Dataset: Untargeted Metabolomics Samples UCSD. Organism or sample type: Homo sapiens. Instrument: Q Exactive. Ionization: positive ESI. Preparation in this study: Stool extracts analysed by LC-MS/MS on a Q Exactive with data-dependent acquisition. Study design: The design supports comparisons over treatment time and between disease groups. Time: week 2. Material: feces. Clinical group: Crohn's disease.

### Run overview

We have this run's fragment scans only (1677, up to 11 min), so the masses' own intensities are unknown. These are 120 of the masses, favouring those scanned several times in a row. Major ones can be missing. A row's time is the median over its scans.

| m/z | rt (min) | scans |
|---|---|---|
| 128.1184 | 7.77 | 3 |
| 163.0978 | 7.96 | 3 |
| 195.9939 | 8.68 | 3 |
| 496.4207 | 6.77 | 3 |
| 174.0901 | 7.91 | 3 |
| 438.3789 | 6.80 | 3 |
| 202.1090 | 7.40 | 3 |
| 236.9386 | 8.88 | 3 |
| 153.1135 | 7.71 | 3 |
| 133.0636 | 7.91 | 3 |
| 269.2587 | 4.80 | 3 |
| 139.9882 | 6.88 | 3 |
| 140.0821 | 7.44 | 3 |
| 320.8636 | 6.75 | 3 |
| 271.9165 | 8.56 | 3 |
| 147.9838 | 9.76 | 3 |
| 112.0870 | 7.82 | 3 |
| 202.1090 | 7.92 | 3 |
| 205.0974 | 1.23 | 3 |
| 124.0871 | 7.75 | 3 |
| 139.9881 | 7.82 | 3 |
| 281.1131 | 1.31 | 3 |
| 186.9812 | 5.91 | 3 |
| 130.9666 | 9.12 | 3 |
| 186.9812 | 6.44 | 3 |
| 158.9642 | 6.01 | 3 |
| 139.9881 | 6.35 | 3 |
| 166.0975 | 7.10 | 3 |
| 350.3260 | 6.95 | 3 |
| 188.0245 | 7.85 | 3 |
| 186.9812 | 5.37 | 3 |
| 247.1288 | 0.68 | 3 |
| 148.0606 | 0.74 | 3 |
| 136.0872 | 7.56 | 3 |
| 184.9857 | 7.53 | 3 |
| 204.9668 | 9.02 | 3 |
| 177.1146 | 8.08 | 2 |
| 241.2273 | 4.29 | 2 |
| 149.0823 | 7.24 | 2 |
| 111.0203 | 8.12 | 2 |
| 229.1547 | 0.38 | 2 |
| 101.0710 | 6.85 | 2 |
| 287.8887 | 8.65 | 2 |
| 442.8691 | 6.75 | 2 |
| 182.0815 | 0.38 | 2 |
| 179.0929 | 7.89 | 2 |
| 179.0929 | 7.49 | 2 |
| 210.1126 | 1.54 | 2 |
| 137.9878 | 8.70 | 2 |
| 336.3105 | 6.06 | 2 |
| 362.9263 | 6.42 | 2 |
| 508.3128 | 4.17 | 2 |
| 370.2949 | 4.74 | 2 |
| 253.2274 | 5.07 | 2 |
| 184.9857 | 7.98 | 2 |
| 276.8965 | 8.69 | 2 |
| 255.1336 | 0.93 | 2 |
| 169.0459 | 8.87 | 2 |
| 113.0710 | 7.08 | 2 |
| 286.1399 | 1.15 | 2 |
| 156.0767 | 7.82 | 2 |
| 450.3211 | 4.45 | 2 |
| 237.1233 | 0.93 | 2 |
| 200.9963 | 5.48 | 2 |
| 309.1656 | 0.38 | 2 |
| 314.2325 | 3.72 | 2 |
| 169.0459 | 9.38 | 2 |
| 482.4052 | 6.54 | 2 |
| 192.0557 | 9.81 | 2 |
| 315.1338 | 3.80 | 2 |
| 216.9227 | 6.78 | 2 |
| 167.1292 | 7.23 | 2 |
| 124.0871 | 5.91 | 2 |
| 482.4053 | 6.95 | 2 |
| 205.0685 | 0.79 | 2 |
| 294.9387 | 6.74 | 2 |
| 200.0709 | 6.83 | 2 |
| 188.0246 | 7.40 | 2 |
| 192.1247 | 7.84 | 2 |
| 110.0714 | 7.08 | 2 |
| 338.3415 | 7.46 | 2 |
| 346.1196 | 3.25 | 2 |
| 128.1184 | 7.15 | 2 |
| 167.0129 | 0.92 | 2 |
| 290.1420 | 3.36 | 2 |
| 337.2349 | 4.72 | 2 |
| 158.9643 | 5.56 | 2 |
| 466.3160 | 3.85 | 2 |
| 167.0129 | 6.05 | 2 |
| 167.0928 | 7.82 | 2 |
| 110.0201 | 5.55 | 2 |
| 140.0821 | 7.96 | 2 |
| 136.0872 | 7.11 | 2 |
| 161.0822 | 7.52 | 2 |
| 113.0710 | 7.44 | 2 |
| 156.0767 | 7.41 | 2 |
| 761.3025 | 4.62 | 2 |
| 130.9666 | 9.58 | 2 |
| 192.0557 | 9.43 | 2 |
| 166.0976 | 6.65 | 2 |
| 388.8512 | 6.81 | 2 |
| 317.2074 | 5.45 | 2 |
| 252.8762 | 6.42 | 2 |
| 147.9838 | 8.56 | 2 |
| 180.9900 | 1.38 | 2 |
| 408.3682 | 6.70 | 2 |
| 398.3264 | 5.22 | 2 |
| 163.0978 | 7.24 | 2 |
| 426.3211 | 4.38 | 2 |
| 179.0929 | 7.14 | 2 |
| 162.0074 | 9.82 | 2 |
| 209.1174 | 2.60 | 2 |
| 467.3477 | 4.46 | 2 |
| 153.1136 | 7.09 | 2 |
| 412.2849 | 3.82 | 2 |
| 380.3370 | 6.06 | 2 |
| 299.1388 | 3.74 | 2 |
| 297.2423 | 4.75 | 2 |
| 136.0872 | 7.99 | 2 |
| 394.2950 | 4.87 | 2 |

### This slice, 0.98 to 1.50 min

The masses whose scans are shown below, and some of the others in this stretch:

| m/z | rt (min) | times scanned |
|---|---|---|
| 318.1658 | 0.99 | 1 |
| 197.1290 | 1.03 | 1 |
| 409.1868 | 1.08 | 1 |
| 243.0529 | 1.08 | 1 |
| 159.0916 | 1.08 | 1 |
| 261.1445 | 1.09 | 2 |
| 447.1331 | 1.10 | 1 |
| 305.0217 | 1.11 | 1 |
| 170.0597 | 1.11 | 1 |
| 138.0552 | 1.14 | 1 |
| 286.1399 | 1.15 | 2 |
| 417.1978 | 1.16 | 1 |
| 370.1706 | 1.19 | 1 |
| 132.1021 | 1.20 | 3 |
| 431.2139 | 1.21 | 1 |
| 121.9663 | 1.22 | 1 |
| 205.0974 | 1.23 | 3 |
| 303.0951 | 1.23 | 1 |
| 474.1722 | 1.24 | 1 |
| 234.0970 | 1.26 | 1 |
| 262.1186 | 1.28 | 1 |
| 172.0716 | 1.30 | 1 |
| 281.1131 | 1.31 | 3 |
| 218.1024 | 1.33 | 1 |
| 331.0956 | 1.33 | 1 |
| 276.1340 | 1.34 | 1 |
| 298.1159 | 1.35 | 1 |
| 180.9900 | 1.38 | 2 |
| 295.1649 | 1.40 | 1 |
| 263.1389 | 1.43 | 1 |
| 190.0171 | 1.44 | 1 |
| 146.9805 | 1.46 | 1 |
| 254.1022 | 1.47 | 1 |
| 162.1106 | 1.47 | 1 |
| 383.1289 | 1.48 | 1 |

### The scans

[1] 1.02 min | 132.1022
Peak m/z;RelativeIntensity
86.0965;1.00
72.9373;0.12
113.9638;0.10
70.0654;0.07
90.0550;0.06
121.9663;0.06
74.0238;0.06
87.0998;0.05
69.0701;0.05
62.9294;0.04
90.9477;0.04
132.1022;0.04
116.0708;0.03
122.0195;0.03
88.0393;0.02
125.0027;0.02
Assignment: Likely formula C6H13NO2 ([M+H]+, ion C6H14NO2+). Likely class: Carboxylic acids and derivatives.
Assigned peaks: m/z 132.1022 C6H14NO2+ precursor; m/z 90.0550 C3H8NO2+; m/z 86.0965 C5H12N+; m/z 74.0238 C2H4NO2+; m/z 70.0654 C4H8N+; m/z 69.0701 C5H9+
Structure candidates for C6H13NO2 [M+H]+, most likely first: Leucine, CC(C)CC(N)C(=O)O 0.28; Isoleucine, CCC(C)C(N)C(=O)O 0.12; Norleucine, CCCCC(N)C(=O)O 0.05; none of these 0.55

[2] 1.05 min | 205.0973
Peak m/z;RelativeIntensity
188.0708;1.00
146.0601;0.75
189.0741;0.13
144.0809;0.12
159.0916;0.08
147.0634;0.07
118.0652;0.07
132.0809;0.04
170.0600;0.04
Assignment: Tryptophan, C11H12N2O2, [M+H]+, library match (level 2). SMILES NC(Cc1c[nH]c2ccccc12)C(=O)O Ambiguous: O=C(O)CNCc1c[nH]c2ccccc12 fits too. (Organoheterocyclic compounds / Indoles and derivatives).
Assigned peaks: m/z 188.0708 C11H10NO2+; m/z 170.0600 C11H8NO+; m/z 159.0916 C10H11N2+; m/z 146.0601 C9H8NO+; m/z 144.0809 C10H10N+; m/z 132.0809 C9H10N+; m/z 118.0652 C8H8N+

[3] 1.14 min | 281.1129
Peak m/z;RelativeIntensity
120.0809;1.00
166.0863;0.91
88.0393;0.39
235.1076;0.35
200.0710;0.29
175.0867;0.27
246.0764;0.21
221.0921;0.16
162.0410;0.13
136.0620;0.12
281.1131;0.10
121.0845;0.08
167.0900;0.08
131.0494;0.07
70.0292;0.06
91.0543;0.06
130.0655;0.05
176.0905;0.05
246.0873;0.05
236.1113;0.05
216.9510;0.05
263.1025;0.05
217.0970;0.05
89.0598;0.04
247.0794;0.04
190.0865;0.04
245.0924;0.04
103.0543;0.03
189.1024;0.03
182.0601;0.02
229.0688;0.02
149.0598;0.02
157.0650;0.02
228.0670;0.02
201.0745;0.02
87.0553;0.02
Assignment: Asp-Phe, C13H16N2O5, [M+H]+, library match (level 2). SMILES c1cccc(CC(N=C(O)C(N)CC(=O)O)C(=O)O)c1. (Organic acids and derivatives > Carboxylic acids and derivatives).
Assigned peaks: m/z 281.1131 C13H17N2O5+ precursor; m/z 263.1025 C13H15N2O4+; m/z 246.0764 C13H12NO4+; m/z 245.0924 C13H13N2O3+; m/z 235.1076 C12H15N2O3+; m/z 221.0921 C11H13N2O3+ from *C(N)C(O)=NC(Cc1ccccc1)C(=O)O; m/z 217.0970 C12H13N2O2+; m/z 200.0710 C12H10NO2+; m/z 190.0865 C11H12NO2+; m/z 189.1024 C11H13N2O+; m/z 182.0601 C12H8NO+; m/z 175.0867 C10H11N2O+; m/z 166.0863 C9H12NO2+; m/z 157.0650 C11H9O+; m/z 149.0598 C9H9O2+ from *C(Cc1ccccc1)C(=O)O; m/z 131.0494 C9H7O+; m/z 130.0655 C9H8N+; m/z 120.0809 C8H10N+ phenylalanine immonium; m/z 103.0543 C8H7+; m/z 91.0543 C7H7+ benzyl/tropylium; m/z 88.0393 C3H6NO2+; m/z 70.0292 C3H4NO+

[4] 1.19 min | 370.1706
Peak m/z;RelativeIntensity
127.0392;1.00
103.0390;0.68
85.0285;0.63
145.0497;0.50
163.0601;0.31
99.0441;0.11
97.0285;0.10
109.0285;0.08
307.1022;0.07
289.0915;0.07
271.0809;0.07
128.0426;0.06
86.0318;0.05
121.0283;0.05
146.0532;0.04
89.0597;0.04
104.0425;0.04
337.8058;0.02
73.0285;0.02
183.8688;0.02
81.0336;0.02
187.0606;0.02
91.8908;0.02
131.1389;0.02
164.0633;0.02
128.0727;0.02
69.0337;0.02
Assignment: Likely formula C14H24O10 ([M+NH4]+, ion C14H28NO10+). Likely class: Saccharolipids.
Assigned peaks: m/z 307.1022 C12H19O9+; m/z 289.0915 C12H17O8+; m/z 271.0809 C12H15O7+; m/z 163.0601 C6H11O5+; m/z 145.0497 C6H9O4+; m/z 127.0392 C6H7O3+; m/z 121.0283 C7H5O2+; m/z 109.0285 C6H5O2+; m/z 103.0390 C4H7O3+; m/z 99.0441 C5H7O2+; m/z 97.0285 C5H5O2+; m/z 85.0285 C4H5O2+
Structure candidates for C14H24O10 [M+NH4]+, most likely first: CCOC1OC(COC(=O)CC(C)(O)CC(=O)O)C(O)C(O)C1O 0.23; CCOC1OC(CO)C(OC(=O)CC(C)(O)CC(=O)O)C(O)C1O 0.07; none of these 0.70

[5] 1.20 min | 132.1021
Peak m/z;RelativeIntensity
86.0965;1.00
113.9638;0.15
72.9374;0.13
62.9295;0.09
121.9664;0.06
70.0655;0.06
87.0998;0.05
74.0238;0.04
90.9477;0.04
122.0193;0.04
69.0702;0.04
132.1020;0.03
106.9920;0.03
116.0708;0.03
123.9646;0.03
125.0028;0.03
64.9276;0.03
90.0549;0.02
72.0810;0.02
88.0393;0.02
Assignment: Ion formula C6H14NO2+; adduct and structure open. Likely class: Carboxylic acids and derivatives. May be an in-source fragment.
Assigned peaks: m/z 132.1020 C6H14NO2+ precursor; m/z 86.0965 C5H12N+; m/z 74.0238 C2H4NO2+; m/z 70.0655 C4H8N+

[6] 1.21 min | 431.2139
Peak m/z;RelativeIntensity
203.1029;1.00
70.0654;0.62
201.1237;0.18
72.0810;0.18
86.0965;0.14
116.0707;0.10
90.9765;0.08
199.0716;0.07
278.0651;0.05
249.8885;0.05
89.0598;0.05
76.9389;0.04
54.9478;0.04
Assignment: Likely formula C18H30N4O8 ([M+H]+, ion C18H31N4O8+).
Assigned peaks: m/z 203.1029 C8H15N2O4+; m/z 201.1237 C9H17N2O3+; m/z 199.0716 C8H11N2O4+; m/z 116.0707 C5H10NO2+; m/z 89.0598 C4H9O2+; m/z 86.0965 C5H12N+; m/z 72.0810 C4H10N+; m/z 70.0654 C4H8N+
Structure candidates for C18H30N4O8 [M+H]+, most likely first: CCC(C)C(NC(=O)C(N)CC(=O)O)C(=O)N1CCCC1C(=O)NC(CO)C(=O)O (in silico) 0.11; CC(C)CC(NC(=O)C(N)CC(=O)O)C(=O)N1CCCC1C(=O)NC(CO)C(=O)O (in silico) 0.06; none of these 0.83

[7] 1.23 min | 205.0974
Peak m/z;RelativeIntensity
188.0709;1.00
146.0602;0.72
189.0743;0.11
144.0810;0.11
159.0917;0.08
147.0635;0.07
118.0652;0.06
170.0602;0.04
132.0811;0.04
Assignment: Tryptophan, C11H12N2O2, [M+H]+, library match (level 2). SMILES NC(Cc1c[nH]c2ccccc12)C(=O)O The spectrum does not separate it from O=C(O)CNCc1c[nH]c2ccccc12. Compound class: Organoheterocyclic compounds / Indoles and derivatives.
Assigned peaks: m/z 188.0709 C11H10NO2+; m/z 170.0602 C11H8NO+; m/z 159.0917 C10H11N2+; m/z 146.0602 C9H8NO+; m/z 144.0810 C10H10N+; m/z 132.0811 C9H10N+; m/z 118.0652 C8H8N+

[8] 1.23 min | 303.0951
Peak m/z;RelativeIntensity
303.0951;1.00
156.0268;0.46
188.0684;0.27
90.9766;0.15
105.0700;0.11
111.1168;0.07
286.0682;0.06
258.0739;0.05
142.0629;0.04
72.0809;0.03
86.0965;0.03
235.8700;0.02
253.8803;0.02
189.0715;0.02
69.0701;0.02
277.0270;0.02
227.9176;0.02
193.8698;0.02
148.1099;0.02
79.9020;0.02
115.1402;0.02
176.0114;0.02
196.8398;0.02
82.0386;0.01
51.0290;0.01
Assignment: Comes out with scan 3, and together they fit one molecule, C13H16N2O5, as [M+H]+ there and [M+Na]+ here. The ion is then C13H16N2NaO5+.
Assigned peaks: m/z 303.0951 C13H16N2NaO5+ precursor; m/z 286.0682 C13H13NNaO5+; m/z 258.0739 C12H13NNaO4+; m/z 188.0684 C9H11NNaO2+; m/z 156.0268 C4H7NNaO4+; m/z 142.0629 C8H9NNa+; m/z 105.0700 C8H9+; m/z 86.0965 C5H12N+; m/z 72.0809 C4H10N+; m/z 69.0701 C5H9+
Structure candidates for C13H16N2O5 [M+Na]+, most likely first: beta-aspartyl-phenylalanine, NC(CC(=O)NC(Cc1ccccc1)C(=O)O)C(=O)O 0.06; Asp-Phe, NC(CC(=O)O)C(=O)NC(Cc1ccccc1)C(=O)O 0.05; none of these 0.89

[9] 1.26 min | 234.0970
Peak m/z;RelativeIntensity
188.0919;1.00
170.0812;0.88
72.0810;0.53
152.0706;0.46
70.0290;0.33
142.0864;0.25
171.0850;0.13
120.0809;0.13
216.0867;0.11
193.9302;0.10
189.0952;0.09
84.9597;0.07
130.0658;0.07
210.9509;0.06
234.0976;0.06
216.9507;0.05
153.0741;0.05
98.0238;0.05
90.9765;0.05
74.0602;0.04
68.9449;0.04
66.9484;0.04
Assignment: Tentatively CC(C)C(NC(=O)C(O)CC(=O)O)C(=O)O (C9H15NO6, [M+H]+). Likely class: Carboxylic acids and derivatives.
Assigned peaks: m/z 234.0976 C9H16NO6+ precursor; m/z 216.0867 C9H14NO5+; m/z 188.0919 C8H14NO4+; m/z 170.0812 C8H12NO3+; m/z 152.0706 C8H10NO2+; m/z 142.0864 C7H12NO2+; m/z 120.0809 C8H10N+; m/z 98.0238 C4H4NO2+; m/z 74.0602 C3H8NO+; m/z 72.0810 C4H10N+; m/z 70.0290 C3H4NO+
Structure candidates for C9H15NO6 [M+H]+, most likely first: CC(C)C(NC(=O)C(O)CC(=O)O)C(=O)O 0.53; CC(C)C(NC(=O)CC(O)C(=O)O)C(=O)O 0.15; none of these 0.32

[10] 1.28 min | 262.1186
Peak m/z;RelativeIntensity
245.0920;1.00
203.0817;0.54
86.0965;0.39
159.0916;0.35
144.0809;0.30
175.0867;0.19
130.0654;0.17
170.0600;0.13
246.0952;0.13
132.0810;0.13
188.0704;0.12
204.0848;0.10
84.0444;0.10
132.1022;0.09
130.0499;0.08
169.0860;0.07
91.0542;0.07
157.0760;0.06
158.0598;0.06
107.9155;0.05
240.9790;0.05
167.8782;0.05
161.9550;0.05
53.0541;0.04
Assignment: C13H15N3O3, [M+H]+: Trp-gly or an isomer (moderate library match). NC(Cc1c[nH]c2ccccc12)C(=O)NCC(=O)O. Belongs to Organic acids and derivatives / Carboxylic acids and derivatives.
Assigned peaks: m/z 245.0920 C13H13N2O3+; m/z 203.0817 C11H11N2O2+; m/z 170.0600 C11H8NO+; m/z 159.0916 C10H11N2+; m/z 144.0809 C10H10N+; m/z 132.0810 C9H10N+; m/z 130.0654 C9H8N+

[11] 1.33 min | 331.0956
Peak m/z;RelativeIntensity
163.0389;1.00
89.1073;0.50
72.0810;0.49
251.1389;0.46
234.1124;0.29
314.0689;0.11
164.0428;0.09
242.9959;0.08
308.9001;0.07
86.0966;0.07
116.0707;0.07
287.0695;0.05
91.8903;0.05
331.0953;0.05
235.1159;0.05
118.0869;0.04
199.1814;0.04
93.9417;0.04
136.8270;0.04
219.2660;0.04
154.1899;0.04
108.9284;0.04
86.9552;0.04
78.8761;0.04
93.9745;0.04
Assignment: Likely formula C13H18N2O6S ([M+H]+, ion C13H19N2O6S+). Likely class: Organic sulfuric acids and derivatives.
Assigned peaks: m/z 331.0953 C13H19N2O6S+ precursor; m/z 314.0689 C13H16NO6S+; m/z 287.0695 C11H15N2O5S+; m/z 251.1389 C13H19N2O3+; m/z 242.9959 C9H7O6S+; m/z 234.1124 C13H16NO3+; m/z 163.0389 C9H7O3+; m/z 118.0869 C5H12NO2+; m/z 116.0707 C5H10NO2+; m/z 89.1073 C4H13N2+; m/z 86.0966 C5H12N+; m/z 72.0810 C4H10N+
Structure candidates for C13H18N2O6S [M+H]+, most likely first: NCCCCN=C(O)C=Cc1ccc(O)c(OS(=O)(=O)O)c1 0.27; none of these 0.73

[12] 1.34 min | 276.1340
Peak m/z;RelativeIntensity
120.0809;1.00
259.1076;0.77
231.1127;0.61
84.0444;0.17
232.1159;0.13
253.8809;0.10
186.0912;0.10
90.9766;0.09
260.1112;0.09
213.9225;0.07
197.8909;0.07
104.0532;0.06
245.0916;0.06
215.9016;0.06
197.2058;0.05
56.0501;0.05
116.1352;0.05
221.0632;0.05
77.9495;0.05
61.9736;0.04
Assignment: Ion formula C14H18N3O3+; adduct and structure open. Likely class: Carboxylic acids and derivatives.
Assigned peaks: m/z 259.1076 C14H15N2O3+; m/z 245.0916 C13H13N2O3+; m/z 231.1127 C13H15N2O2+; m/z 186.0912 C12H12NO+; m/z 120.0809 C8H10N+; m/z 84.0444 C4H6NO+; m/z 56.0501 C3H6N+

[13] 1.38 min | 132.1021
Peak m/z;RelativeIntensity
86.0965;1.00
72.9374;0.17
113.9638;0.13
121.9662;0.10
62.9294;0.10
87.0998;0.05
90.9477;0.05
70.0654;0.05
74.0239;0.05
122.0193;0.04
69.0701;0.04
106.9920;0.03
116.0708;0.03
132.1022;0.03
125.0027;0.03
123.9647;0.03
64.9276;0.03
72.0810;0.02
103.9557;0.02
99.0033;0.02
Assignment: Likely formula C6H13NO2 ([M+H]+, ion C6H14NO2+).
Assigned peaks: m/z 132.1022 C6H14NO2+ precursor; m/z 86.0965 C5H12N+; m/z 74.0239 C2H4NO2+; m/z 70.0654 C4H8N+
Structure candidates for C6H13NO2 [M+H]+, most likely first: Leucine, CC(C)CC(N)C(=O)O 0.14; Isoleucine, CCC(C)C(N)C(=O)O 0.12; Norleucine, CCCCC(N)C(=O)O 0.05; none of these 0.69

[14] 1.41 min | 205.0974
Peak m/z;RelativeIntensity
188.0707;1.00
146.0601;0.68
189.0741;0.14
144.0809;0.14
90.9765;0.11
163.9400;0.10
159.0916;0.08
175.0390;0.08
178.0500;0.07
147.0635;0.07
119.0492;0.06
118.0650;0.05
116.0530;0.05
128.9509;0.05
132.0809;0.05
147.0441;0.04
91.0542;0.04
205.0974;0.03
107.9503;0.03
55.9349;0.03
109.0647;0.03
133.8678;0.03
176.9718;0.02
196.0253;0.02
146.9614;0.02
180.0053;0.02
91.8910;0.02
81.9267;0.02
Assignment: C11H12N2O2, [M+H]+: Tryptophan or an isomer (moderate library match). NC(Cc1c[nH]c2ccccc12)C(=O)O The isomer O=C(O)CNCc1c[nH]c2ccccc12 fits about as well.
Assigned peaks: m/z 205.0974 C11H13N2O2+ precursor; m/z 188.0707 C11H10NO2+; m/z 159.0916 C10H11N2+; m/z 146.0601 C9H8NO+; m/z 144.0809 C10H10N+; m/z 132.0809 C9H10N+; m/z 118.0650 C8H8N+

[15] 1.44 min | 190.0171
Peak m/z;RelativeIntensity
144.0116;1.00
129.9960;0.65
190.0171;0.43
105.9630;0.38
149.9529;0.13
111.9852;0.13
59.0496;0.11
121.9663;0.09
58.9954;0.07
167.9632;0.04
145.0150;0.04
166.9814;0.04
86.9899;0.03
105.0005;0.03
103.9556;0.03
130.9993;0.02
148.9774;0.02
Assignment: Likely formula C6H7NO4S ([M+H]+, ion C6H8NO4S+).
Assigned peaks: m/z 190.0171 C6H8NO4S+ precursor; m/z 144.0116 C5H6NO2S+; m/z 129.9960 C4H4NO2S+; m/z 111.9852 C4H2NOS+; m/z 59.0496 C3H7O+; m/z 58.9954 C2H3S+
Structure candidates for C6H7NO4S [M+H]+, most likely first: COC(=O)C1=NC(C(=O)O)CS1 (in silico) 0.13; Lanthionine ketimine, O=C(O)C1=NC(C(=O)O)CSC1 0.10; O=C(O)CC1N=C(C(=O)O)CS1 0.09; none of these 0.68

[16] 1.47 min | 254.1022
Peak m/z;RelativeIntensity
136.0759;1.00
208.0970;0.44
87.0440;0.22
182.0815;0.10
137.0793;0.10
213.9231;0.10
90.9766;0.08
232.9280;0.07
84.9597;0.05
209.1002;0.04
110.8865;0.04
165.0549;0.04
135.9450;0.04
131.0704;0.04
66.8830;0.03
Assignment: N-Lactoyl-tyrosine (N-Lac-Tyr), CC(O)C(=O)NC(Cc1ccc(O)cc1)C(=O)O or a close isomer (C12H15NO5, [M+H]+). Likely class: Carboxylic acids and derivatives.
Assigned peaks: m/z 208.0970 C11H14NO3+; m/z 182.0815 C9H12NO3+; m/z 136.0759 C8H10NO+; m/z 87.0440 C4H7O2+
Structure candidates for C12H15NO5 [M+H]+, most likely first: N-Lactoyl-tyrosine (N-Lac-Tyr), CC(O)C(=O)NC(Cc1ccc(O)cc1)C(=O)O 0.43; none of these 0.57

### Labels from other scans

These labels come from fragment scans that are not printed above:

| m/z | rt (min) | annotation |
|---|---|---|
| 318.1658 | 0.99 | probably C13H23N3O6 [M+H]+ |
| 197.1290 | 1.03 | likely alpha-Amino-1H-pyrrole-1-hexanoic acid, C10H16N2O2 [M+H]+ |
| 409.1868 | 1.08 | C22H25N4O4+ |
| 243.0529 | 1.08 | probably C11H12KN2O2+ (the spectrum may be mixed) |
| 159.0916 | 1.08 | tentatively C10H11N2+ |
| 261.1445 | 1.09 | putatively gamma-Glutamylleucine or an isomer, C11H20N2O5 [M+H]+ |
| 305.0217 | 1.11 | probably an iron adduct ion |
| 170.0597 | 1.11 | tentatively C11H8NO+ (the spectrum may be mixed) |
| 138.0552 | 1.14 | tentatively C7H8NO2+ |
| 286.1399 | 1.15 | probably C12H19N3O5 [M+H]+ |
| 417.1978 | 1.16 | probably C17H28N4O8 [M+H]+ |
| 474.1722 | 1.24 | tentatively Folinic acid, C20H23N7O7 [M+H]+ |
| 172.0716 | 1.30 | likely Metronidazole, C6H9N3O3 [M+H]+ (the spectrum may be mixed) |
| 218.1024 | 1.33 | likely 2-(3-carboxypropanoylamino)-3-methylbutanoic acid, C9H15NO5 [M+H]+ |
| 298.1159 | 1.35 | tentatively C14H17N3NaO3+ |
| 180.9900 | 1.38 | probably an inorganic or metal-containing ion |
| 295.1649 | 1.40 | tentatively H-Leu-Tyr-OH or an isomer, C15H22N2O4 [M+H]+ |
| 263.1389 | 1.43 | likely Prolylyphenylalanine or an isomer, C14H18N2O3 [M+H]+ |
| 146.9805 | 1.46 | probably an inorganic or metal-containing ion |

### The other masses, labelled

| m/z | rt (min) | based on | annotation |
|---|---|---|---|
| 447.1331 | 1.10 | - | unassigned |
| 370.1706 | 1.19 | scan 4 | probably C14H24O10 [M+NH4]+ |
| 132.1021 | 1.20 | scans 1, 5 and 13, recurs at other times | probably C6H13NO2 [M+H]+ (perhaps background, or a peak's tail) |
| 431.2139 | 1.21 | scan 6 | probably C18H30N4O8 [M+H]+ |
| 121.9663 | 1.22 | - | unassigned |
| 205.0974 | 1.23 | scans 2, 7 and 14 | putatively Tryptophan or an isomer, C11H12N2O2 [M+H]+ |
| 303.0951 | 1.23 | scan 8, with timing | probably [M+Na]+ of the molecule that gives 281.1131 (putatively Asp-Phe) |
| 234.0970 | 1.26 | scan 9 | tentatively CC(C)C(NC(=O)C(O)CC(=O)O)C(=O)O, C9H15NO6 [M+H]+ |
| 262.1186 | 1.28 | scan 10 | tentatively Trp-gly or an isomer, C13H15N3O3 [M+H]+ |
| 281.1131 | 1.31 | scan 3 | putatively Asp-Phe, C13H16N2O5 [M+H]+ |
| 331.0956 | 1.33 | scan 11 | probably C13H18N2O6S [M+H]+ |
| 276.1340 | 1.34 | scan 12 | C14H18N3O3+ |
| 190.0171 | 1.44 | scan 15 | probably C6H7NO4S [M+H]+ |
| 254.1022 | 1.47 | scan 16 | N-Lactoyl-tyrosine (N-Lac-Tyr) or an isomer, C12H15NO5 [M+H]+ |
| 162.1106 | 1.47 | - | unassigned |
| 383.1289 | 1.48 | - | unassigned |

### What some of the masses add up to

- At 1.31 min, 2 masses probably come from one molecule, putatively Asp-Phe (C13H16N2O5): 281.1131 [M+H]+ and 303.0951 [M+Na]+.